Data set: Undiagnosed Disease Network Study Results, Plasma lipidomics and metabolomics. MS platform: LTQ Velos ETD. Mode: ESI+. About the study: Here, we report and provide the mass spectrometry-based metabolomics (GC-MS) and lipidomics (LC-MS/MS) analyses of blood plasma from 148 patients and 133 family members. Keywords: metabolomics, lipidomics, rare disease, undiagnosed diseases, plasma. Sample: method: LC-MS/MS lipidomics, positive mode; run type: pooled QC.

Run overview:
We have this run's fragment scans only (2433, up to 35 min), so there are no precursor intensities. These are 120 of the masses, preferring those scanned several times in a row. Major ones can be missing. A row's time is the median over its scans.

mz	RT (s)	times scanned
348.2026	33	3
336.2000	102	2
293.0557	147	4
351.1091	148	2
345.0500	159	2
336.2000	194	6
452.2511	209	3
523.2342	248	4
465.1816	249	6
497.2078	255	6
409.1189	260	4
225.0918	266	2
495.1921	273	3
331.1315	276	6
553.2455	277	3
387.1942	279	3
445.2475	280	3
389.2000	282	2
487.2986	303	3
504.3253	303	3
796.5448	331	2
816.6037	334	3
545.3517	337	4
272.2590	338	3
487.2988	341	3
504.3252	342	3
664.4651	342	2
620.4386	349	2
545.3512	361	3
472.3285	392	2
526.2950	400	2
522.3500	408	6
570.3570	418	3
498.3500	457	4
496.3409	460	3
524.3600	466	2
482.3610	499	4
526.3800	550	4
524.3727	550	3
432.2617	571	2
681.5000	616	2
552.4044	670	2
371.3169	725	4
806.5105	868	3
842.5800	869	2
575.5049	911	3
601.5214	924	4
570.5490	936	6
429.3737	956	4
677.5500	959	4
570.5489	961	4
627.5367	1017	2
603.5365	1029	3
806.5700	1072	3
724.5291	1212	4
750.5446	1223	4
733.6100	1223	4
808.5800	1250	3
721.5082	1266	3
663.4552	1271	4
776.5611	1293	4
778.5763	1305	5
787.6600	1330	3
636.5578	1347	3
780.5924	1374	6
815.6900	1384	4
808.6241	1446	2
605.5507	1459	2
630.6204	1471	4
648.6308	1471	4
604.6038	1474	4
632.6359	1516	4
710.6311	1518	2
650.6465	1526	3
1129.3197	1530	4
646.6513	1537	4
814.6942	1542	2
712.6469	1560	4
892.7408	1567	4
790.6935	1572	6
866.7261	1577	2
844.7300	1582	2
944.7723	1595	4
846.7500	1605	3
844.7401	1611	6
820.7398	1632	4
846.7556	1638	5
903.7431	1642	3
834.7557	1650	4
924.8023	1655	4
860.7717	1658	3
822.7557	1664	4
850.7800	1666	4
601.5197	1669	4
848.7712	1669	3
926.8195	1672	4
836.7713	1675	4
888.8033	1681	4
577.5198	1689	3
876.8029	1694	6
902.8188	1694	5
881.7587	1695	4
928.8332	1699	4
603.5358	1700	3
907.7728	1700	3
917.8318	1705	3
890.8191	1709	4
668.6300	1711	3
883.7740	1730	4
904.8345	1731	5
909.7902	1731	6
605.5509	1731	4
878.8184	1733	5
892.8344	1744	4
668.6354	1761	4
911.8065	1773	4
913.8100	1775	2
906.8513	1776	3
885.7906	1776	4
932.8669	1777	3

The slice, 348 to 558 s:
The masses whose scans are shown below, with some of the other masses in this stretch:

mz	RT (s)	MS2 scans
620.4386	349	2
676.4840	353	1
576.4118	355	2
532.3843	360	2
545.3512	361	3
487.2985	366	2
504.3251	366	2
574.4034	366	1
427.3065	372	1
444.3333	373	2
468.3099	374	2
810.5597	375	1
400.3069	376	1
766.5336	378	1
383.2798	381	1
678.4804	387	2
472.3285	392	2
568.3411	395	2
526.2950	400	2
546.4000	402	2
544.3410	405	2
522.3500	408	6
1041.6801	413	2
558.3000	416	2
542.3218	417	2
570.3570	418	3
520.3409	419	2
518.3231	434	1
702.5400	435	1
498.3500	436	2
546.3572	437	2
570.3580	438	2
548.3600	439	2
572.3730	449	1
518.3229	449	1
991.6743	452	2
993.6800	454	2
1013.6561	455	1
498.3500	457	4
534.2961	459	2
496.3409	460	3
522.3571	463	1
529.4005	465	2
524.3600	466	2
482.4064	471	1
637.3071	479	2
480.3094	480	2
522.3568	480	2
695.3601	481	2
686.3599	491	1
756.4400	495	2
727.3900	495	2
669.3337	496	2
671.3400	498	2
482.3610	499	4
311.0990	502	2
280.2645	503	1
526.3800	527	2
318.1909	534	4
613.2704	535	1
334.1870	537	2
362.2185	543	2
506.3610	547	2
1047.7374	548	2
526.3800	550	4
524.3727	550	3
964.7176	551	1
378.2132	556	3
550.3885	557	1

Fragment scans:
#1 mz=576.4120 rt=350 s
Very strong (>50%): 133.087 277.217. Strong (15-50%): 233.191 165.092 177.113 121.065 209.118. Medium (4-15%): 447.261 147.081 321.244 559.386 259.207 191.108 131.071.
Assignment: [M+NH4]+ of C30H54O9; best candidate, uncertain: Anapoe-X-114, CC(C)(C)CC(C)(C)c1ccc(OCCOCCOCCOCCOCCOCCOCCOCCO)cc1. Confidence 0.61. Class: Benzene and substituted derivatives.
Candidates for C30H54O9 [M+NH4]+, with the chance of each: 61% Anapoe-X-114, CC(C)(C)CC(C)(C)c1ccc(OCCOCCOCCOCCOCCOCCOCCOCCO)cc1; 39% none of these
Assigned peaks: 121.065 C8H9O+; 131.071 C6H11O3+; 133.087 C6H13O3+; 147.081 C10H11O+; 165.092 C10H13O2+; 177.113 C8H17O4+; 191.108 C12H15O2+; 209.118 C12H17O3+; 233.191 C16H25O+; 259.207 C18H27O+; 277.217 C18H29O2+; 447.261 C22H39O9+; 559.386 C30H55O9+ loss of NH3

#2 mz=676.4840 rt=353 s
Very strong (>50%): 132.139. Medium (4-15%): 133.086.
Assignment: Low-mass fragments fit 133.086 C6H13O3+, 132.139 C7H18NO+. Ranked ion formulas (unconfirmed): C36H70NO8S+, score 0.27. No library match.

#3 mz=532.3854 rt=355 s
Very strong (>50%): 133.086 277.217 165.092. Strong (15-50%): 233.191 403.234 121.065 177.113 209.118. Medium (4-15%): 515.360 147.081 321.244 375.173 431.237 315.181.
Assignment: [M+NH4]+ of C28H50O8, probably CC(C)(C)CC(C)(C)c1ccc(OCCOCCOCCOCCOCCOCCOCCO)cc1. Confidence 0.73. Class: Benzene and substituted derivatives.
Candidates for C28H50O8 [M+NH4]+, with the chance of each: 73% CC(C)(C)CC(C)(C)c1ccc(OCCOCCOCCOCCOCCOCCOCCO)cc1; 27% none of these
Assigned peaks: 121.065 C8H9O+; 147.081 C10H11O+; 165.092 C10H13O2+; 209.118 C12H17O3+; 233.191 C16H25O+ (*CCOc1ccc(C(C)(C)CC(C)(C)C)cc1); 277.217 C18H29O2+ (*CCOCCOc1ccc(C(C)(C)CC(C)(C)C)cc1); 315.181 C16H27O6+; 403.234 C20H35O8+ (*c1ccc(OCCOCCOCCOCCOCCOCCOCCO)cc1); 515.360 C28H51O8+ loss of NH3

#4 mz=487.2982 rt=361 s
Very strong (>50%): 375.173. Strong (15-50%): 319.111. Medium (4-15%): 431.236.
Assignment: [M+H]+ of C29H43O4P; best candidate, uncertain: CC(C)(C)c1cc2c(c(C(C)(C)C)c1)OP(=O)(O)Oc1c(cc(C(C)(C)C)cc1C(C)(C)C)C2. Confidence 0.54. Class: Organic phosphoric acids and derivatives.
Candidates for C29H43O4P [M+H]+, with the chance of each: 54% CC(C)(C)c1cc2c(c(C(C)(C)C)c1)OP(=O)(O)Oc1c(cc(C(C)(C)C)cc1C(C)(C)C)C2; 4% CC(C)(C)c1ccc2c(C(C)(C)C)c1Cc1c(C(C)(C)C)ccc(c1C(C)(C)C)OP(=O)(O)O2; 4% COP1(=O)Oc2c(cc(C(C)(C)C)cc2C(C)(C)C)-c2cc(C(C)(C)C)cc(C(C)(C)C)c2O1; 4% CC(C)(C)c1cc2c(c(C(C)(C)C)c1)Cc1c(cc(C(C)(C)C)cc1C(C)(C)C)OP(=O)(O)O2; 34% none of these
Assigned peaks: 319.111 C17H20O4P+; 375.173 C21H28O4P+; 431.236 C25H36O4P+ loss of C4H8

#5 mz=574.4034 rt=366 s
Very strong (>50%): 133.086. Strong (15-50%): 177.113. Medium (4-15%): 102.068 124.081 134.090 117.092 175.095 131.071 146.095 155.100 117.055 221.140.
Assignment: Low-mass fragments fit 133.086 C6H13O3+, 131.071 C6H11O3+, 117.092 C6H13O2+. No confident formula. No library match.

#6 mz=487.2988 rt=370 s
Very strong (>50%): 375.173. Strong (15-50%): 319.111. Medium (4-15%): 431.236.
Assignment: [M+H]+ of C29H43O4P; best candidate, uncertain: CC(C)(C)c1cc2c(c(C(C)(C)C)c1)OP(=O)(O)Oc1c(cc(C(C)(C)C)cc1C(C)(C)C)C2. Confidence 0.54. Class: Organic phosphoric acids and derivatives.
Candidates for C29H43O4P [M+H]+, with the chance of each: 54% CC(C)(C)c1cc2c(c(C(C)(C)C)c1)OP(=O)(O)Oc1c(cc(C(C)(C)C)cc1C(C)(C)C)C2; 4% CC(C)(C)c1ccc2c(C(C)(C)C)c1Cc1c(C(C)(C)C)ccc(c1C(C)(C)C)OP(=O)(O)O2; 4% COP1(=O)Oc2c(cc(C(C)(C)C)cc2C(C)(C)C)-c2cc(C(C)(C)C)cc(C(C)(C)C)c2O1; 4% CC(C)(C)c1cc2c(c(C(C)(C)C)c1)Cc1c(cc(C(C)(C)C)cc1C(C)(C)C)OP(=O)(O)O2; 34% none of these
Assigned peaks: 319.111 C17H20O4P+; 375.173 C21H28O4P+; 431.236 C25H36O4P+ loss of C4H8

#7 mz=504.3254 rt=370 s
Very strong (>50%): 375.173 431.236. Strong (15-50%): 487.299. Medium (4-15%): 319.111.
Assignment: Elutes with scan 4, and together they fit one molecule, C29H43O4P, as [M+H]+ there and [M+NH4]+ here. The ion is then C29H47NO4P+.
Candidates for C29H43O4P [M+NH4]+, with the chance of each: 47% CC(C)(C)c1cc2c(c(C(C)(C)C)c1)OP(=O)(O)Oc1c(cc(C(C)(C)C)cc1C(C)(C)C)C2; 53% none of these
Assigned peaks: 319.111 C17H20O4P+; 375.173 C21H28O4P+; 431.236 C25H36O4P+ loss of C4H11N; 487.299 C29H44O4P+ loss of NH3

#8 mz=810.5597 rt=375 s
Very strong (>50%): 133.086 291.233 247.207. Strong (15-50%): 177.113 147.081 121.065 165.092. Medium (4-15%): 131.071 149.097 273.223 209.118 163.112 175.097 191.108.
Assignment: Tentatively CCCCCCCCCc1ccc(OCCOCCOCCOCCOCCOCCOCCOCCOCCOCCOCCOCCOCCO)cc1 or a related isomer (C41H76O14, [M+NH4]+). Confidence 0.53. Class: Phenol ethers.
Candidates for C41H76O14 [M+NH4]+, with the chance of each: 38% CCCCCCCCCc1ccc(OCCOCCOCCOCCOCCOCCOCCOCCOCCOCCOCCOCCOCCO)cc1; 6% CCC(C)CCC(CC)c1ccc(OCCOCCOCCOCCOCCOCCOCCOCCOCCOCCOCCOCCOCCO)cc1; 5% CCCCCCC(C)(C)c1ccc(OCCOCCOCCOCCOCCOCCOCCOCCOCCOCCOCCOCCOCCO)cc1; 4% CCCCCC(C)(CC)c1ccc(OCCOCCOCCOCCOCCOCCOCCOCCOCCOCCOCCOCCOCCO)cc1; 47% none of these
Assigned peaks: 121.065 C8H9O+; 131.071 C6H11O3+; 133.086 C6H13O3+; 147.081 C10H11O+; 149.097 C10H13O+; 163.112 C11H15O+; 165.092 C10H13O2+; 175.097 C8H15O4+; 177.113 C8H17O4+; 191.108 C12H15O2+; 209.118 C12H17O3+; 247.207 C17H27O+; 273.223 C19H29O+; 291.233 C19H31O2+

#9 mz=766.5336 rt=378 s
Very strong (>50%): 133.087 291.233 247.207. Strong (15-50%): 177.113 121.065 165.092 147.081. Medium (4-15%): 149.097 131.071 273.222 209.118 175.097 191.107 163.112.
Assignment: Tentatively CCCCCCCCCc1ccc(OCCOCCOCCOCCOCCOCCOCCOCCOCCOCCOCCOCCO)cc1 or a related isomer (C39H72O13, [M+NH4]+). Confidence 0.53. Class: Phenol ethers.
Candidates for C39H72O13 [M+NH4]+, with the chance of each: 36% CCCCCCCCCc1ccc(OCCOCCOCCOCCOCCOCCOCCOCCOCCOCCOCCOCCO)cc1; 4% CCC(C)CCC(CC)c1ccc(OCCOCCOCCOCCOCCOCCOCCOCCOCCOCCOCCOCCO)cc1; 3% CCCCCCC(C)(C)c1ccc(OCCOCCOCCOCCOCCOCCOCCOCCOCCOCCOCCOCCO)cc1; 57% none of these
Assigned peaks: 121.065 C8H9O+; 131.071 C6H11O3+; 133.087 C6H13O3+; 147.081 C10H11O+; 149.097 C10H13O+; 163.112 C11H15O+; 165.092 C10H13O2+; 175.097 C8H15O4+; 177.113 C8H17O4+; 191.107 C12H15O2+; 209.118 C12H17O3+; 247.207 C17H27O+; 273.222 C19H29O+; 291.233 C19H31O2+

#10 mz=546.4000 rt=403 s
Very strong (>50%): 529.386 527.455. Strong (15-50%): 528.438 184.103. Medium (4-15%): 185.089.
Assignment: Ion formula C29H56NO8+; adduct and structure open. A better scan would help confirm this. Much of the strong signal is not assigned to this ion.

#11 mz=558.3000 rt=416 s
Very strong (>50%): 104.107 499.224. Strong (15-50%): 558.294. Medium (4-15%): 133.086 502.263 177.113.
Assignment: Low-mass fragments fit 133.086 C6H13O3+, 104.107 C5H14NO+. No confident formula. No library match.

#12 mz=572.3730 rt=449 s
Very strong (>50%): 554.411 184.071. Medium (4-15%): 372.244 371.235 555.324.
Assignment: Best ion formula, uncertain: C30H55NO7P+.

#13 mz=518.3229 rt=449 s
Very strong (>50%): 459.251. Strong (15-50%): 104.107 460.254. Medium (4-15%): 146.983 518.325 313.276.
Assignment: Lipid LPC 16:0 (C24H50NO7P, [M+Na]+); chains and positions are not fixed. Confidence 0.96.
Assigned peaks: 104.107 C5H14NO+; 146.983 C2H5NaO4P+; 313.276 C19H37O3+; 459.251 C21H41NaO7P+ loss of C3H9N; 518.325 C24H50NNaO7P+ (precursor)

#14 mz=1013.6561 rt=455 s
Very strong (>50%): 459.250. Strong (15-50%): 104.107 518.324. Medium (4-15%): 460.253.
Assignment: Ion formula C48H100N2NaO14P2+; adduct and structure open. Confidence 0.99. Class: Glycerophospholipids.
Assigned peaks: 104.107 C5H14NO+

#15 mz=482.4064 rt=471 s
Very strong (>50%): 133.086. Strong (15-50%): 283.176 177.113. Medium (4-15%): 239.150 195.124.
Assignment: Likely formula C25H52O7 ([M+NH4]+, ion C25H56NO7+). Confidence 0.90. Class: Organooxygen compounds.
Candidates for C25H52O7 [M+NH4]+, with the chance of each: 24% CCCCCCCCCCCCCOCCOCCOCCOCCOCCOCCO; 8% CCCCCCCCCCCC(C)OCCOCCOCCOCCOCCOCCO (in silico); 68% none of these
Assigned peaks: 195.124 C8H19O5+; 239.150 C10H23O6+; 283.176 C12H27O7+

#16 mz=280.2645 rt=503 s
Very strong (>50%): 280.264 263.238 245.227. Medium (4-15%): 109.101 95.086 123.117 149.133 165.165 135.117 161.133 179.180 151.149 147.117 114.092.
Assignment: Ion formula C18H34NO+; adduct and structure open. Confidence 1.00. Class: Fatty Acyls.
Assigned peaks: 95.086 C7H11+; 109.101 C8H13+; 114.092 C6H12NO+; 123.117 C9H15+; 135.117 C10H15+; 147.117 C11H15+; 149.133 C11H17+; 151.149 C11H19+; 165.165 C12H21+; 179.180 C13H23+; 245.227 C18H29+ loss of H2O + NH3; 263.238 C18H31O+ loss of NH3; 280.264 C18H34NO+ (precursor)

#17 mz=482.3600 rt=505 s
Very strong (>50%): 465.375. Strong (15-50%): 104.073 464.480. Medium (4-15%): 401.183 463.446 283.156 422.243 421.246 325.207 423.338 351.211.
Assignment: Best ion formula, uncertain: C24H53NO6P+. A better scan would help confirm this. Much of the strong signal is not assigned to this ion.

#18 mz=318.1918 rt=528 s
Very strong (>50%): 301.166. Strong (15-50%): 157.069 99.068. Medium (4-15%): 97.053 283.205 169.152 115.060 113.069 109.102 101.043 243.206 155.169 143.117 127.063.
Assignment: Likely formula C15H24O6 ([M+NH4]+, ion C15H28NO6+). A better scan would help confirm this. Confidence 0.84.
Candidates for C15H24O6 [M+NH4]+, with the chance of each: 10% CC=COC1C(C2COC(C)(C)O2)OC2OC(C)(C)OC21; 90% none of these
Assigned peaks: 109.102 C8H13+; 301.166 C15H25O6+ loss of NH3

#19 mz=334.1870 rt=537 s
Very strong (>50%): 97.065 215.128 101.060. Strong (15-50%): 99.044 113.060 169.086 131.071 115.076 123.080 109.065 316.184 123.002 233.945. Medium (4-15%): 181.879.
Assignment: Best ion formula, uncertain: C15H28NO7+. This spectrum alone may not be enough to confirm it. Confidence 0.80.
Assigned peaks: 97.065 C6H9O+; 99.044 C5H7O2+; 101.060 C5H9O2+; 109.065 C7H9O+; 113.060 C6H9O2+; 115.076 C6H11O2+; 123.080 C8H11O+; 131.071 C6H11O3+; 169.086 C9H13O3+; 215.128 C11H19O4+

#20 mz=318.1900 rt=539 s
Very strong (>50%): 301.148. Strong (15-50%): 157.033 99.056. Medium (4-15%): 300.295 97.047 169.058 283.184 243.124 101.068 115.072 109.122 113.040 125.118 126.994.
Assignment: Ion formula C15H28NO6+; adduct and structure open. A better scan would help confirm this. Much of the strong signal is not assigned to this ion.

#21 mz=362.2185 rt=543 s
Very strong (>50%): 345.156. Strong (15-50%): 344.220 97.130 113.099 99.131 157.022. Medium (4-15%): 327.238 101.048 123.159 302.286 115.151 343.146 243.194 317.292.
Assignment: Ion formula C17H32NO7+; adduct and structure open. A better scan would help confirm this.

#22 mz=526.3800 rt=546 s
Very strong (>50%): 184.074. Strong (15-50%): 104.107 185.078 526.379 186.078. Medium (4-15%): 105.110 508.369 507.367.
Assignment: Best ion formula, uncertain: C26H55NO7P+. The selected precursor is its M+2 isotope peak. Confidence 0.83.

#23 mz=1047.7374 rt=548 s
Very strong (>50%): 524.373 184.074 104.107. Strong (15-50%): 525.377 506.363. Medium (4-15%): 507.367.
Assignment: Ion formula C52H109N2O14P2+; adduct and structure open. Confidence 0.99. Class: Glycerophospholipids.
Assigned peaks: 104.107 C5H14NO+; 184.074 C5H15NO4P+

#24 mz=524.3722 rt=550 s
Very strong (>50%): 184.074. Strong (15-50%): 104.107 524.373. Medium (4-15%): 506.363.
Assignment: Lipid: LPC 18:0 (C26H54NO7P, [M+H]+). Branching and the place of the chain on the backbone are not determined.
Assigned peaks: 104.107 C5H14NO+; 184.074 C5H15NO4P+; 506.363 C26H53NO6P+ loss of H2O; 524.373 C26H55NO7P+ (precursor)

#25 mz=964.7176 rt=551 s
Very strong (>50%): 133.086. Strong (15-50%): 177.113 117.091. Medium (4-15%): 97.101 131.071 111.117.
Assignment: Likely formula C48H98O17 ([M+NH4]+, ion C48H102NO17+). Confidence 0.83. Class: Organooxygen compounds.
Candidates for C48H98O17 [M+NH4]+, with the chance of each: 47% CCCCCCCCCCCCCCCCOCCOCCOCCOCCOCCOCCOCCOCCOCCOCCOCCOCCOCCOCCOCCOCCO; 53% none of these
Assigned peaks: 97.101 C7H13+; 111.117 C8H15+; 117.091 C6H13O2+; 131.071 C6H11O3+; 133.086 C6H13O3+; 177.113 C8H17O4+

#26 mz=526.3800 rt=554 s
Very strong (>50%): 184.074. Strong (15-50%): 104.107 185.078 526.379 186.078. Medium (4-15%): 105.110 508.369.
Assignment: Best ion formula, uncertain: C26H55NO7P+. The selected precursor is its M+2 isotope peak. Confidence 0.83.

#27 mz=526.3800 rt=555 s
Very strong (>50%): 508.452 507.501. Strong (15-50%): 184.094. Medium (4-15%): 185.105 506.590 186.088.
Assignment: Best ion formula, uncertain: C26H55NO7P+. The selected precursor is its M+2 isotope peak.

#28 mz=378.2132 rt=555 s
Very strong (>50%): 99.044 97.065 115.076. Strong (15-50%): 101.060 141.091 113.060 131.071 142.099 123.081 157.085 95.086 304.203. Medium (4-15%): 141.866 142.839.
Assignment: Best ion formula, uncertain: C17H32NO8+. This spectrum alone may not be enough to confirm it. Confidence 0.67.
Assigned peaks: 95.086 C7H11+; 97.065 C6H9O+; 99.044 C5H7O2+; 101.060 C5H9O2+; 113.060 C6H9O2+; 115.076 C6H11O2+; 123.081 C8H11O+; 131.071 C6H11O3+; 141.091 C8H13O2+

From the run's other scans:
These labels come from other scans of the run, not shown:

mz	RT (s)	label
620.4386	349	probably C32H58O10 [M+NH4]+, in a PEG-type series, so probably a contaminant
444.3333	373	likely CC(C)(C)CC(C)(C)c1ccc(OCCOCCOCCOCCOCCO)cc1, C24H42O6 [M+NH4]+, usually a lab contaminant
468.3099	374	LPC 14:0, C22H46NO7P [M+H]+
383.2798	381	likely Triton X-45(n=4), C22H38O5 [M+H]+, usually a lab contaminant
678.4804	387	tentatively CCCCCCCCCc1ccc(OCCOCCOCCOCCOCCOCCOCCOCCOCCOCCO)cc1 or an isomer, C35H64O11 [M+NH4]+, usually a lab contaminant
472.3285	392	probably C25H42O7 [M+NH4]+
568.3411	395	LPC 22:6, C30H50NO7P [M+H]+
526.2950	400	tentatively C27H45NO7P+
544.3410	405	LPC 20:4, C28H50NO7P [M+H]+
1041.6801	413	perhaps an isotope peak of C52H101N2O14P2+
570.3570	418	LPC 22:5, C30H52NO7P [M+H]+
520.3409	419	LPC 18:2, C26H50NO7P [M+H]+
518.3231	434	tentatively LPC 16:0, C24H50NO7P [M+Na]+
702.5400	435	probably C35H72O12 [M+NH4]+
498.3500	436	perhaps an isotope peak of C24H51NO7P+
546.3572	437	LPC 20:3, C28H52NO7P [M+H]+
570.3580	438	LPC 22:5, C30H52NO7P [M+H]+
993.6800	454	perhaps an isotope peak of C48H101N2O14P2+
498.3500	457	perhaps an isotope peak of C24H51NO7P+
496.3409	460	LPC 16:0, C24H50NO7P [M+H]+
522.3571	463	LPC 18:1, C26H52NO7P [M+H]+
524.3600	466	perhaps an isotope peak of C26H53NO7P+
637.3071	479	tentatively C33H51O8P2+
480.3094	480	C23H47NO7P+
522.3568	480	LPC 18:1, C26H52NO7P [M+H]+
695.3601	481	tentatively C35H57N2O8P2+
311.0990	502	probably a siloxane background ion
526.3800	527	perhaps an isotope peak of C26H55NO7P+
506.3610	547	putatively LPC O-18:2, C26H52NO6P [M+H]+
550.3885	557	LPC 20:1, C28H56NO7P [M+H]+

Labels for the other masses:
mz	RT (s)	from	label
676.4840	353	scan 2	unknown
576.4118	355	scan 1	tentatively Anapoe-X-114, C30H54O9 [M+NH4]+, usually a lab contaminant
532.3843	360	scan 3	likely CC(C)(C)CC(C)(C)c1ccc(OCCOCCOCCOCCOCCOCCOCCO)cc1, C28H50O8 [M+NH4]+, usually a lab contaminant
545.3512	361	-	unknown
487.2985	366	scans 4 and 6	tentatively CC(C)(C)c1cc2c(c(C(C)(C)C)c1)OP(=O)(O)Oc1c(cc(C(C)(C)C)cc1C(C)(C)C)C2, C29H43O4P [M+H]+, usually a lab contaminant
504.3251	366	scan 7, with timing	probably [M+NH4]+ of the molecule that gives 487.2985 (C29H43O4P), usually a lab contaminant
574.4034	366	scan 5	unknown
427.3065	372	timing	probably [M+H]+ of the molecule that gives 444.3333 (likely CC(C)(C)CC(C)(C)c1ccc(OCCOCCOCCOCCOCCO)cc1), usually a lab contaminant
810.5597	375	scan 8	tentatively CCCCCCCCCc1ccc(OCCOCCOCCOCCOCCOCCOCCOCCOCCOCCOCCOCCOCCO)cc1 or an isomer, C41H76O14 [M+NH4]+, usually a lab contaminant
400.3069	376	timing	probably [M+NH4]+ of the molecule that gives 383.2798 (likely Triton X-45(n=4)), usually a lab contaminant
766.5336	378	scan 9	tentatively CCCCCCCCCc1ccc(OCCOCCOCCOCCOCCOCCOCCOCCOCCOCCOCCOCCO)cc1 or an isomer, C39H72O13 [M+NH4]+, usually a lab contaminant
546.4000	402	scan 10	probably C29H56NO8+ (the spectrum may be mixed), in a PEG-type series, so probably a contaminant
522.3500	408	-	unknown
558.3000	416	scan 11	unknown
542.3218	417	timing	probably [M+Na]+ of the molecule that gives 520.3409 (LPC 18:2)
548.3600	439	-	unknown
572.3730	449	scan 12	tentatively C30H55NO7P+
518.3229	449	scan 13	LPC 16:0, C24H50NO7P [M+Na]+
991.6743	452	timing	probably [2M+H]+ of the molecule that gives 518.3229 (LPC 16:0)
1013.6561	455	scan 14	C48H100N2NaO14P2+
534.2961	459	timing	probably [M+K]+ of the molecule that gives 496.3409 (LPC 16:0)
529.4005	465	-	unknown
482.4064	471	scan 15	probably C25H52O7 [M+NH4]+
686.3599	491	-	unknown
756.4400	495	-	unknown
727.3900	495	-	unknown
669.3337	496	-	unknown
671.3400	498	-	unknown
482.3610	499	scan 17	tentatively C24H53NO6P+ (the spectrum may be mixed)
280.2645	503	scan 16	C18H34NO+
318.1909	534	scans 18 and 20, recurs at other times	probably C15H24O6 [M+NH4]+ (perhaps background, or a peak's tail)
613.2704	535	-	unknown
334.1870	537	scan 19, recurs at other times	tentatively C15H28NO7+ (perhaps background, or a peak's tail)
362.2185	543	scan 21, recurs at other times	probably C17H32NO7+ (perhaps background, or a peak's tail)
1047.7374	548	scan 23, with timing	probably [2M+H]+ of the molecule that gives 524.3727 (LPC 18:0)
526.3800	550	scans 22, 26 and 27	perhaps an isotope peak of C26H55NO7P+
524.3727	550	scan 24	LPC 18:0, C26H54NO7P [M+H]+
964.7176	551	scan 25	probably C48H98O17 [M+NH4]+
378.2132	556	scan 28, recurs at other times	tentatively C17H32NO8+ (perhaps background, or a peak's tail)

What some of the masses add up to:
- At 366 s, 2 masses probably come from one molecule, tentatively CC(C)(C)c1cc2c(c(C(C)(C)C)c1)OP(=O)(O)Oc1c(cc(C(C)(C)C)cc1C(C)(C)C)C2 (C29H43O4P), usually a lab contaminant: 487.2985 [M+H]+ and 504.3251 [M+NH4]+.
- At 373 s, 2 masses probably come from one molecule, likely CC(C)(C)CC(C)(C)c1ccc(OCCOCCOCCOCCOCCO)cc1 (C24H42O6), usually a lab contaminant: 444.3333 [M+NH4]+ and 427.3065 [M+H]+.
- At 381 s, 2 masses probably come from one molecule, likely Triton X-45(n=4) (C22H38O5), usually a lab contaminant: 383.2798 [M+H]+ and 400.3069 [M+NH4]+.
- At 419 s, 2 masses probably come from one molecule, LPC 18:2 (C26H50NO7P): 520.3409 [M+H]+ and 542.3218 [M+Na]+.
- At 449 s, 2 masses probably come from one molecule, LPC 16:0 (C24H50NO7P): 518.3229 [M+Na]+ and 991.6743 [2M+H]+.
- At 460 s, 2 masses probably come from one molecule, LPC 16:0 (C24H50NO7P): 496.3409 [M+H]+ and 534.2961 [M+K]+.
- At 550 s, 2 masses probably come from one molecule, LPC 18:0 (C26H54NO7P): 524.3727 [M+H]+ and 1047.7374 [2M+H]+.